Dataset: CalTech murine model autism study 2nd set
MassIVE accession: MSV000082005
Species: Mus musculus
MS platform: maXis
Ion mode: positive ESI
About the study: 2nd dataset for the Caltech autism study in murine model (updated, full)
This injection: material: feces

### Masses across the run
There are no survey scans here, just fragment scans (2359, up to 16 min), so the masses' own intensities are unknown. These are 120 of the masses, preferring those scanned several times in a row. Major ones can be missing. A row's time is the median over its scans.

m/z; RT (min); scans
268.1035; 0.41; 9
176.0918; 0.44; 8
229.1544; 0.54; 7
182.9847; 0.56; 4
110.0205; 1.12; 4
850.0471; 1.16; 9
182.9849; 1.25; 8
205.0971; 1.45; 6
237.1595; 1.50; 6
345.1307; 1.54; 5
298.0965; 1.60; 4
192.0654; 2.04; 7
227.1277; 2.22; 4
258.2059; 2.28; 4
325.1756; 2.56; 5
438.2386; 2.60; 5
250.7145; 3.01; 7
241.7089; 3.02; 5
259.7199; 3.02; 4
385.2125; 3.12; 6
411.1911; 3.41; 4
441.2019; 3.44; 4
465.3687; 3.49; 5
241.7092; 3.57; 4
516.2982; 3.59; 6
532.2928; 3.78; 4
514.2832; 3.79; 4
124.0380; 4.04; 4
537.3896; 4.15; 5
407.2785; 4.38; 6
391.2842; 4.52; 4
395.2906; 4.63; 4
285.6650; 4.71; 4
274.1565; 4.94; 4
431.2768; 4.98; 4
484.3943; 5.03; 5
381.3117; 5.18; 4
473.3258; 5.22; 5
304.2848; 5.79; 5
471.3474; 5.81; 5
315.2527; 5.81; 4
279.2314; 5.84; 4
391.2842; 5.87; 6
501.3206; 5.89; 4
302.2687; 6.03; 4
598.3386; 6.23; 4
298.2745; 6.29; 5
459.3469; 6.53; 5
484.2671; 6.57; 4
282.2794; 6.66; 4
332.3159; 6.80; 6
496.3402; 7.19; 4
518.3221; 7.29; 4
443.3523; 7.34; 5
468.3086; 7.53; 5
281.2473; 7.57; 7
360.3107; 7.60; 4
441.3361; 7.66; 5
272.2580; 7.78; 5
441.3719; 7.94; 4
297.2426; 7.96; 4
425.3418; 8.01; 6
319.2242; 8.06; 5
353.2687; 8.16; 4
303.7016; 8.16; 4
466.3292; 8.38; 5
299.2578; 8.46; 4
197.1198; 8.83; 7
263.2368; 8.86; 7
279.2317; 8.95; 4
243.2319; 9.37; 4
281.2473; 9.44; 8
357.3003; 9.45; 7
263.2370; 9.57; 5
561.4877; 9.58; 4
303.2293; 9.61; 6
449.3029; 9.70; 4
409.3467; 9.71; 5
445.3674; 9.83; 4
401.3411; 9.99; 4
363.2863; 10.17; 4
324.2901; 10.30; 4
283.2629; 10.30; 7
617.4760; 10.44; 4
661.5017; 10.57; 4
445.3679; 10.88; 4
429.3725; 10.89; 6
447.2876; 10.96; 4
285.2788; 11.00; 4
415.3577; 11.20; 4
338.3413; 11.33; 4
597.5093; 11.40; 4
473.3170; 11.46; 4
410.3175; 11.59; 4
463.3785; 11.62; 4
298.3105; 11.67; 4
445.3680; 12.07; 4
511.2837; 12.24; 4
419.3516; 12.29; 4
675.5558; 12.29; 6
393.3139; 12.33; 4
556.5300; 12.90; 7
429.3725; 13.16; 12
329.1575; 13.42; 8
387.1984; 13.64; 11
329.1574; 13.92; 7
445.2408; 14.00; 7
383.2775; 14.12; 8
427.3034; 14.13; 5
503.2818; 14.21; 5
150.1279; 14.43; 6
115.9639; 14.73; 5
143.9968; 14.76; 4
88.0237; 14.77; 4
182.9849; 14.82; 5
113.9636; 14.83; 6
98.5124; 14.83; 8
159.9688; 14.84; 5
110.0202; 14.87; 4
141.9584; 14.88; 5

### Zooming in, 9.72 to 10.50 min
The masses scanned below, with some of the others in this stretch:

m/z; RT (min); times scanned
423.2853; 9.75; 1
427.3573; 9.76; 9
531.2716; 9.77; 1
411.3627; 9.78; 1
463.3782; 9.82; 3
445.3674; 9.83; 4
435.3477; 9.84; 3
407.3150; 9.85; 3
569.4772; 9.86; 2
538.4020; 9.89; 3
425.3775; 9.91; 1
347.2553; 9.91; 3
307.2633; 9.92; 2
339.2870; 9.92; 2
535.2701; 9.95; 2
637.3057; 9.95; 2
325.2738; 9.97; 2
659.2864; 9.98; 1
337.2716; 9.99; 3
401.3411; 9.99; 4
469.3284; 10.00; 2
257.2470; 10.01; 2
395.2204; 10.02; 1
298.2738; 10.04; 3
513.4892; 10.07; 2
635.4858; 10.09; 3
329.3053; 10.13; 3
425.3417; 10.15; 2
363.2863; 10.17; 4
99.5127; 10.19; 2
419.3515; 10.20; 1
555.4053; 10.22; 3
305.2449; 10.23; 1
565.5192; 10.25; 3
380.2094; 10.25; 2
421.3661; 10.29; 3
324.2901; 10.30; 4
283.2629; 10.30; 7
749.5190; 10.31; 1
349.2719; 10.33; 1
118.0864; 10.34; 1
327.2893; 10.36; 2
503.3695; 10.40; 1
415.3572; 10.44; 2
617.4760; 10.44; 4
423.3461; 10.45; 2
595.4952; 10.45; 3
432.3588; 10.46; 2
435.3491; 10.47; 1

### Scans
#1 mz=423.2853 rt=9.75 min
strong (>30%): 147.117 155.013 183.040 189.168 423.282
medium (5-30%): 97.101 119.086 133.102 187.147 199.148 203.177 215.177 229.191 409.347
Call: Ion formula probably C21H44O6P+. This scan alone may not settle the call.

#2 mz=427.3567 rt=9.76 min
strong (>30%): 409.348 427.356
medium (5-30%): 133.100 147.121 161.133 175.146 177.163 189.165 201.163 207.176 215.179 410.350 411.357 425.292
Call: The ion is C29H47O2+. This scan alone may not settle the call. Estimated probability 0.97.
Annotated peaks:
161.133 C12H17+
177.163 C13H21+
201.163 C15H21+
215.179 C16H23+
409.348 C29H45O+ loss of H2O
427.356 C29H47O2+ (precursor)
Structure candidates for C29H46O2 [M+H]+, most likely first:
C=C(C)C1CCC2(C)C1CCC1(C)C2CCC2C3(C)CCC(O)C(=C)C3C(O)CC21C 0.13
CC1CCC2(C=O)CCC3(C)C(=CCC4C5(C)CCC(O)C(C)(C)C5CCC43C)C2C1 0.05
CC1(C)CCC2(O)CCC3(C)C(=CCC4C5(C)CCC(=O)C(C)(C)C5CCC43C)C2C1 0.05
not listed 0.77

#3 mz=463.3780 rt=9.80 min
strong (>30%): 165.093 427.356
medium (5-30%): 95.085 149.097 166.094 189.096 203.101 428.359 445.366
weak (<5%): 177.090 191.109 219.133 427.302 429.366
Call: Ion formula probably C29H51O4+. This scan alone may not settle the call. Estimated probability 0.88.
Annotated peaks:
95.085 C7H11+
427.356 C29H47O2+ loss of 2 H2O
445.366 C29H49O3+ loss of H2O
Structure candidates for C29H50O4 [M+H]+, most likely first:
Alpha-Tocospiro A, CC(=O)C1(O)C(C)=C(C)C(=O)C12CCC(C)(CCCC(C)CCCC(C)CCCC(C)C)O2 0.15
CC(=O)C12OC(C)(CCCC(C)CCCC(C)CCCC(C)C)CCC1(O)C(=O)C(C)=C2C 0.05
CC1=C(C)C(=O)C(CCC(C)(O)CCCC(C)CCCC(C)CCCC(C)(C)O)=C(C)C1=O 0.04
CC1=C(C)C(=O)C(CCC(C)(O)CCCC(C)CCCC(C)CCCC(C)CO)=C(C)C1=O 0.03
not listed 0.73

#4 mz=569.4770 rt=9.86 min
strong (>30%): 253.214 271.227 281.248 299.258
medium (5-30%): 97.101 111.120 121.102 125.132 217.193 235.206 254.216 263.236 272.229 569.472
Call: Ion formula probably C34H65O6+. Estimated probability 0.69.
Annotated peaks:
97.101 C7H13+
121.102 C9H13+
125.132 C9H17+
235.206 C16H27O+
271.227 C16H31O3+
281.248 C18H33O2+
299.258 C18H35O3+
569.472 C34H65O6+ (precursor)

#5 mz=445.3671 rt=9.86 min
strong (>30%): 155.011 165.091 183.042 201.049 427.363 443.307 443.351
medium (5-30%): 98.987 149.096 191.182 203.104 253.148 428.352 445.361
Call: Ion formula probably C29H49O3+. Much of the strong signal is not assigned to this ion.

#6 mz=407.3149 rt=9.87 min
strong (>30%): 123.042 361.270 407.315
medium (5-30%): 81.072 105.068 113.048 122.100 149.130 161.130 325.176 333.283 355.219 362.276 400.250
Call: Ion formula probably C25H43O4+. Much of the strong signal is not assigned to this ion.

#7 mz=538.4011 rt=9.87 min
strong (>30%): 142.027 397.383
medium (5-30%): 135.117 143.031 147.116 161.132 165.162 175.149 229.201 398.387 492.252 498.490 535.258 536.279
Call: Likely CCC(CCC(C)C1CCC2C3CC=C4CC(OP(=O)(O)OCCN)CCC4(C)C3CCC12C)C(C)C or a close isomer (C31H56NO4P, [M+H]+). This scan alone may not settle the call. Estimated probability 0.72.
Annotated peaks:
135.117 C10H15+
142.027 C2H9NO4P+
147.116 C11H15+
161.132 C12H17+
175.149 C13H19+
397.383 C29H49+
Structure candidates for C31H56NO4P [M+H]+, most likely first:
CCC(CCC(C)C1CCC2C3CC=C4CC(OP(=O)(O)OCCN)CCC4(C)C3CCC12C)C(C)C 0.36
not listed 0.64

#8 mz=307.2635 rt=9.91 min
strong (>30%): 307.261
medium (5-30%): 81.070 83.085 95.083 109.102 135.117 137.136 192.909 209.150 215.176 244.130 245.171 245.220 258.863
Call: Small ions: 135.117 C10H15+, 83.085 C6H11+, 81.070 C6H9+.

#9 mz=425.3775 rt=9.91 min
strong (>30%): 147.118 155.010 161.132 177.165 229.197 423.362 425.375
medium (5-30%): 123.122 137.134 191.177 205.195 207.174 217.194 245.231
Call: Small ions: 161.132 C12H17+.

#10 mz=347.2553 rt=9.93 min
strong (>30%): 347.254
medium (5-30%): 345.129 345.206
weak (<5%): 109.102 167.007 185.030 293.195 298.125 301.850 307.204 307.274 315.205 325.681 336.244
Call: Ion formula probably C20H36NaO3+. Another ion of the same compound would help confirm this.

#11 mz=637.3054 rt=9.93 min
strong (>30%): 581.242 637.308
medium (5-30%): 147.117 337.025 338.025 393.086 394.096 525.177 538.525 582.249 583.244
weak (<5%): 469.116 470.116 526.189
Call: Ion formula probably C33H51O8P2+. Estimated probability 0.58.
Annotated peaks:
147.117 C11H15+
337.025 C11H15O8P2+
393.086 C15H23O8P2+
469.116 C21H27O8P2+
581.242 C29H43O8P2+ loss of C4H8
582.249 C29H44O8P2+•
637.308 C33H51O8P2+ (precursor)
Structure candidates for C33H50O8P2 [M+H]+, most likely first:
CC(C)(C)c1ccc(OP2(=O)OCC3(CO2)COP(=O)(Oc2ccc(C(C)(C)C)cc2C(C)(C)C)OC3)c(C(C)(C)C)c1 0.28
not listed 0.72

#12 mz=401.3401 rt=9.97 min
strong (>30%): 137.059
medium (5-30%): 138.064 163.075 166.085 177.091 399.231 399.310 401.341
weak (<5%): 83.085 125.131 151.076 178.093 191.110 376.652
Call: The ion is C27H45O2+. This scan alone may not settle the call. Estimated probability 0.95.
Annotated peaks:
137.059 C8H9O2+
151.076 C9H11O2+
163.075 C10H11O2+
177.091 C11H13O2+
401.341 C27H45O2+ (precursor)
Structure candidates for C27H44O2 [M+H]+, most likely first:
2,8-dimethyl-2-(4,8,12-trimethyltridecyl)chromen-6-ol, Cc1cc(O)cc2c1OC(C)(CCCC(C)CCCC(C)CCCC(C)C)C=C2 0.17
CC(=CCCC(C)CCCC1(C)CCc2cc(O)cc(C)c2O1)CCCC(C)C 0.06
CC(C)=CCCC(C)CCCC(C)CCCC1(C)CCc2cc(O)cc(C)c2O1 0.04
CC(=CCCC1(C)CCc2cc(O)cc(C)c2O1)CCCC(C)CCCC(C)C 0.04
not listed 0.69

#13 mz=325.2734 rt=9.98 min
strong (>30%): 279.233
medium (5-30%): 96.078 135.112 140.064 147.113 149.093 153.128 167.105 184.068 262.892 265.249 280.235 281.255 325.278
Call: Ion formula probably C20H37O3+. Estimated probability 0.88.
Annotated peaks:
153.128 C10H17O+
279.233 C18H31O2+ loss of C2H6O

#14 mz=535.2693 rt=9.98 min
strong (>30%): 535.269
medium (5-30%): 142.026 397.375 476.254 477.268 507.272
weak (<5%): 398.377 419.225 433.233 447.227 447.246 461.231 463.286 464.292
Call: Ion formula probably C32H39O7+.

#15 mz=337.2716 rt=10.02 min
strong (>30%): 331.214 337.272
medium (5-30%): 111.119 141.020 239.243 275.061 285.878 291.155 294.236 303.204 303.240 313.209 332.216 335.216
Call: Ion formula probably C19H38NaO3+. Another ion of the same compound would help confirm this.

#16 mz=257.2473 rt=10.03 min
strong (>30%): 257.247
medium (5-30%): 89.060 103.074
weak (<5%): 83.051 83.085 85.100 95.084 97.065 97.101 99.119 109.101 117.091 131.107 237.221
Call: The ion is C16H33O2+.

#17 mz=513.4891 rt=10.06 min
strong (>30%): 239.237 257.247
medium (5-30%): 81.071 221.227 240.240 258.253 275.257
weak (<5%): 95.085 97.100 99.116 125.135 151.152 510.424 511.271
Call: The ion is C32H65O4+. This scan alone may not settle the call. Estimated probability 0.93.
Annotated peaks:
81.071 C6H9+
99.116 C7H15+
221.227 C16H29+
239.237 C16H31O+
257.247 C16H33O2+

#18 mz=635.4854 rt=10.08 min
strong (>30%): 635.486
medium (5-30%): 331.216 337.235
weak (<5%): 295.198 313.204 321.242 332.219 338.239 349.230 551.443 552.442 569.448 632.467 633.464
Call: Ion formula probably C36H68NaO7+.
Annotated peaks:
321.242 C20H33O3+
337.235 C18H34NaO4+
635.486 C36H68NaO7+ (precursor)

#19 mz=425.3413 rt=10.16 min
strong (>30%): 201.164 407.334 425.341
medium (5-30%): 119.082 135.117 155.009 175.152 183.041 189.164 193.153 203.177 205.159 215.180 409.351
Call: Ion formula probably C29H45O2+.

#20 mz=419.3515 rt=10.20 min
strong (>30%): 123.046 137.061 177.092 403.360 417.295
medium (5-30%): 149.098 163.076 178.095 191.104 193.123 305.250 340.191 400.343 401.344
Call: The ion is C27H47O3+. This scan alone may not settle the call.

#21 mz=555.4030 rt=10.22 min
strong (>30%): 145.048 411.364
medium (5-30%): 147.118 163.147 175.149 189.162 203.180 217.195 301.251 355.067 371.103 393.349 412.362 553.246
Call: Ion formula probably C35H55O5+. This scan alone may not settle the call.

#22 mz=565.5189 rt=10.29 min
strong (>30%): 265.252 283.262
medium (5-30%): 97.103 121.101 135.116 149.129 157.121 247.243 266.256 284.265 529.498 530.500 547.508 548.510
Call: The ion is C36H69O4+. This scan alone may not settle the call.

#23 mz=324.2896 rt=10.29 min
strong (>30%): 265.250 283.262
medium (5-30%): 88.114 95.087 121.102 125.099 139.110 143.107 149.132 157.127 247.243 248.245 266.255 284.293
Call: The ion is C20H38NO2+.

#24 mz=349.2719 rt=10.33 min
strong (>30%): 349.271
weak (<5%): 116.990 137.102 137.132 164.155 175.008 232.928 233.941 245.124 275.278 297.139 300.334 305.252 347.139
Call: Ion formula probably C20H38NaO3+. Another ion of the same compound would help confirm this.

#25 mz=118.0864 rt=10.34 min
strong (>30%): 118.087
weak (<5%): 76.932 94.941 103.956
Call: Ion formula probably C5H12NO2+.

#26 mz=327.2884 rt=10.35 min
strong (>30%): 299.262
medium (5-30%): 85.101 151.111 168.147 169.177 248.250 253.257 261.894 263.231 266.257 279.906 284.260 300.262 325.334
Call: Ion formula probably C20H39O3+. Another ion of the same compound would help confirm this. Much of the strong signal is not assigned to this ion.

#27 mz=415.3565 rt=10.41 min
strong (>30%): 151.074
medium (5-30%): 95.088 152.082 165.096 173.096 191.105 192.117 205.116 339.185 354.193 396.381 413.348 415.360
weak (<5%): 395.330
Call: Ion formula probably C28H47O2+. This scan alone may not settle the call.

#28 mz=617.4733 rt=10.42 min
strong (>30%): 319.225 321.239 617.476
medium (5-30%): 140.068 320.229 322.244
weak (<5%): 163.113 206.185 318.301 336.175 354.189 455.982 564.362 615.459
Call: Ion C36H66NaO6+, likely [M+Na]+ of C36H66O6; structure open. This scan alone may not settle the call. Estimated probability 0.71.
Annotated peaks:
163.113 C11H15O+
319.225 C18H32NaO3+
321.239 C18H34NaO3+
617.476 C36H66NaO6+ (precursor)

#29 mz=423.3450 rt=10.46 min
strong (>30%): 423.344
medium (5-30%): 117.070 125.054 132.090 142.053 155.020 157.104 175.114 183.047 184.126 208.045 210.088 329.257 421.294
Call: The ion is C24H48NaO4+. Another ion of the same compound would help confirm this.

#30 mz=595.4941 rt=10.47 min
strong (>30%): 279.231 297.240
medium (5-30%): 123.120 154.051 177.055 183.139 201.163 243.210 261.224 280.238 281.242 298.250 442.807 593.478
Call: Appears at about the same time as scan 28, and the two masses fit one molecule, C36H66O6, as [M+Na]+ there and [M+H]+ here. The ion is then C36H67O6+.

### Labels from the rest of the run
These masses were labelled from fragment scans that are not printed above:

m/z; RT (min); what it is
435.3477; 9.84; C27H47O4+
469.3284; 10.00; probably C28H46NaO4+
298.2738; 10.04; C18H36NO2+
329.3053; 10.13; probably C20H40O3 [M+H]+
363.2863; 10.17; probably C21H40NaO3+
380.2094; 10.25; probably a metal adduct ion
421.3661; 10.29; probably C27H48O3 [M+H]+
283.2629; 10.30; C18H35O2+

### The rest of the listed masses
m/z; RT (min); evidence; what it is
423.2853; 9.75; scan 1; tentatively C21H44O6P+
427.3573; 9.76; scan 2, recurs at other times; probably C29H47O2+ (perhaps background, or a peak's tail)
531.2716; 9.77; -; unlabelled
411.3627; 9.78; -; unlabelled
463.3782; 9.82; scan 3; tentatively C29H51O4+
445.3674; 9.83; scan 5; tentatively C29H49O3+ (the spectrum may be mixed)
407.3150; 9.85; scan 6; tentatively C25H43O4+ (the spectrum may be mixed)
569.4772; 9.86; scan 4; tentatively C34H65O6+
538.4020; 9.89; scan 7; likely CCC(CCC(C)C1CCC2C3CC=C4CC(OP(=O)(O)OCCN)CCC4(C)C3CCC12C)C(C)C or an isomer, C31H56NO4P [M+H]+
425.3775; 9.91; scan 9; unlabelled
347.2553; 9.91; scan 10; tentatively C20H36NaO3+
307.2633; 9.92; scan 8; unlabelled
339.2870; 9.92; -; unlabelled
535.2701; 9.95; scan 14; tentatively C32H39O7+
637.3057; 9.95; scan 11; tentatively C33H51O8P2+
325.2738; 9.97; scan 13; tentatively C20H37O3+
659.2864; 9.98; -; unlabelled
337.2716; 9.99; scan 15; tentatively C19H38NaO3+
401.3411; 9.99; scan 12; probably C27H45O2+
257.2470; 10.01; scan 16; probably C16H33O2+
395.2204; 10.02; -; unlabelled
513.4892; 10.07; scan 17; probably C32H65O4+
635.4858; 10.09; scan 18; tentatively C36H68NaO7+
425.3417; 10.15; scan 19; tentatively C29H45O2+
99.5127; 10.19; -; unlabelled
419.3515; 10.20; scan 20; probably C27H47O3+
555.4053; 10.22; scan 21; tentatively C35H55O5+
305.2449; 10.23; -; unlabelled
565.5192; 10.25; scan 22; probably C36H69O4+
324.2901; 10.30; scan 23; probably C20H38NO2+
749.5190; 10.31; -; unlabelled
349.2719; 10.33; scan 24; tentatively C20H38NaO3+
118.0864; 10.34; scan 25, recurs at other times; tentatively C5H12NO2+ (perhaps background, or a peak's tail)
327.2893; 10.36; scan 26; tentatively C20H39O3+ (the spectrum may be mixed)
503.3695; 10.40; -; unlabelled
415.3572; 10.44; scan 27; tentatively C28H47O2+
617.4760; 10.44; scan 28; probably C36H66O6 [M+Na]+
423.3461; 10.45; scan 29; probably C24H48NaO4+
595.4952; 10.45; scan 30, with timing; probably [M+H]+ of the molecule that gives 617.4760 (C36H66O6)
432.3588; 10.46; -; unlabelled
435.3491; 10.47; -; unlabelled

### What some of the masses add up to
- At 10.44 min, 2 masses probably come from one molecule, C36H66O6: 617.4760 [M+Na]+ and 595.4952 [M+H]+.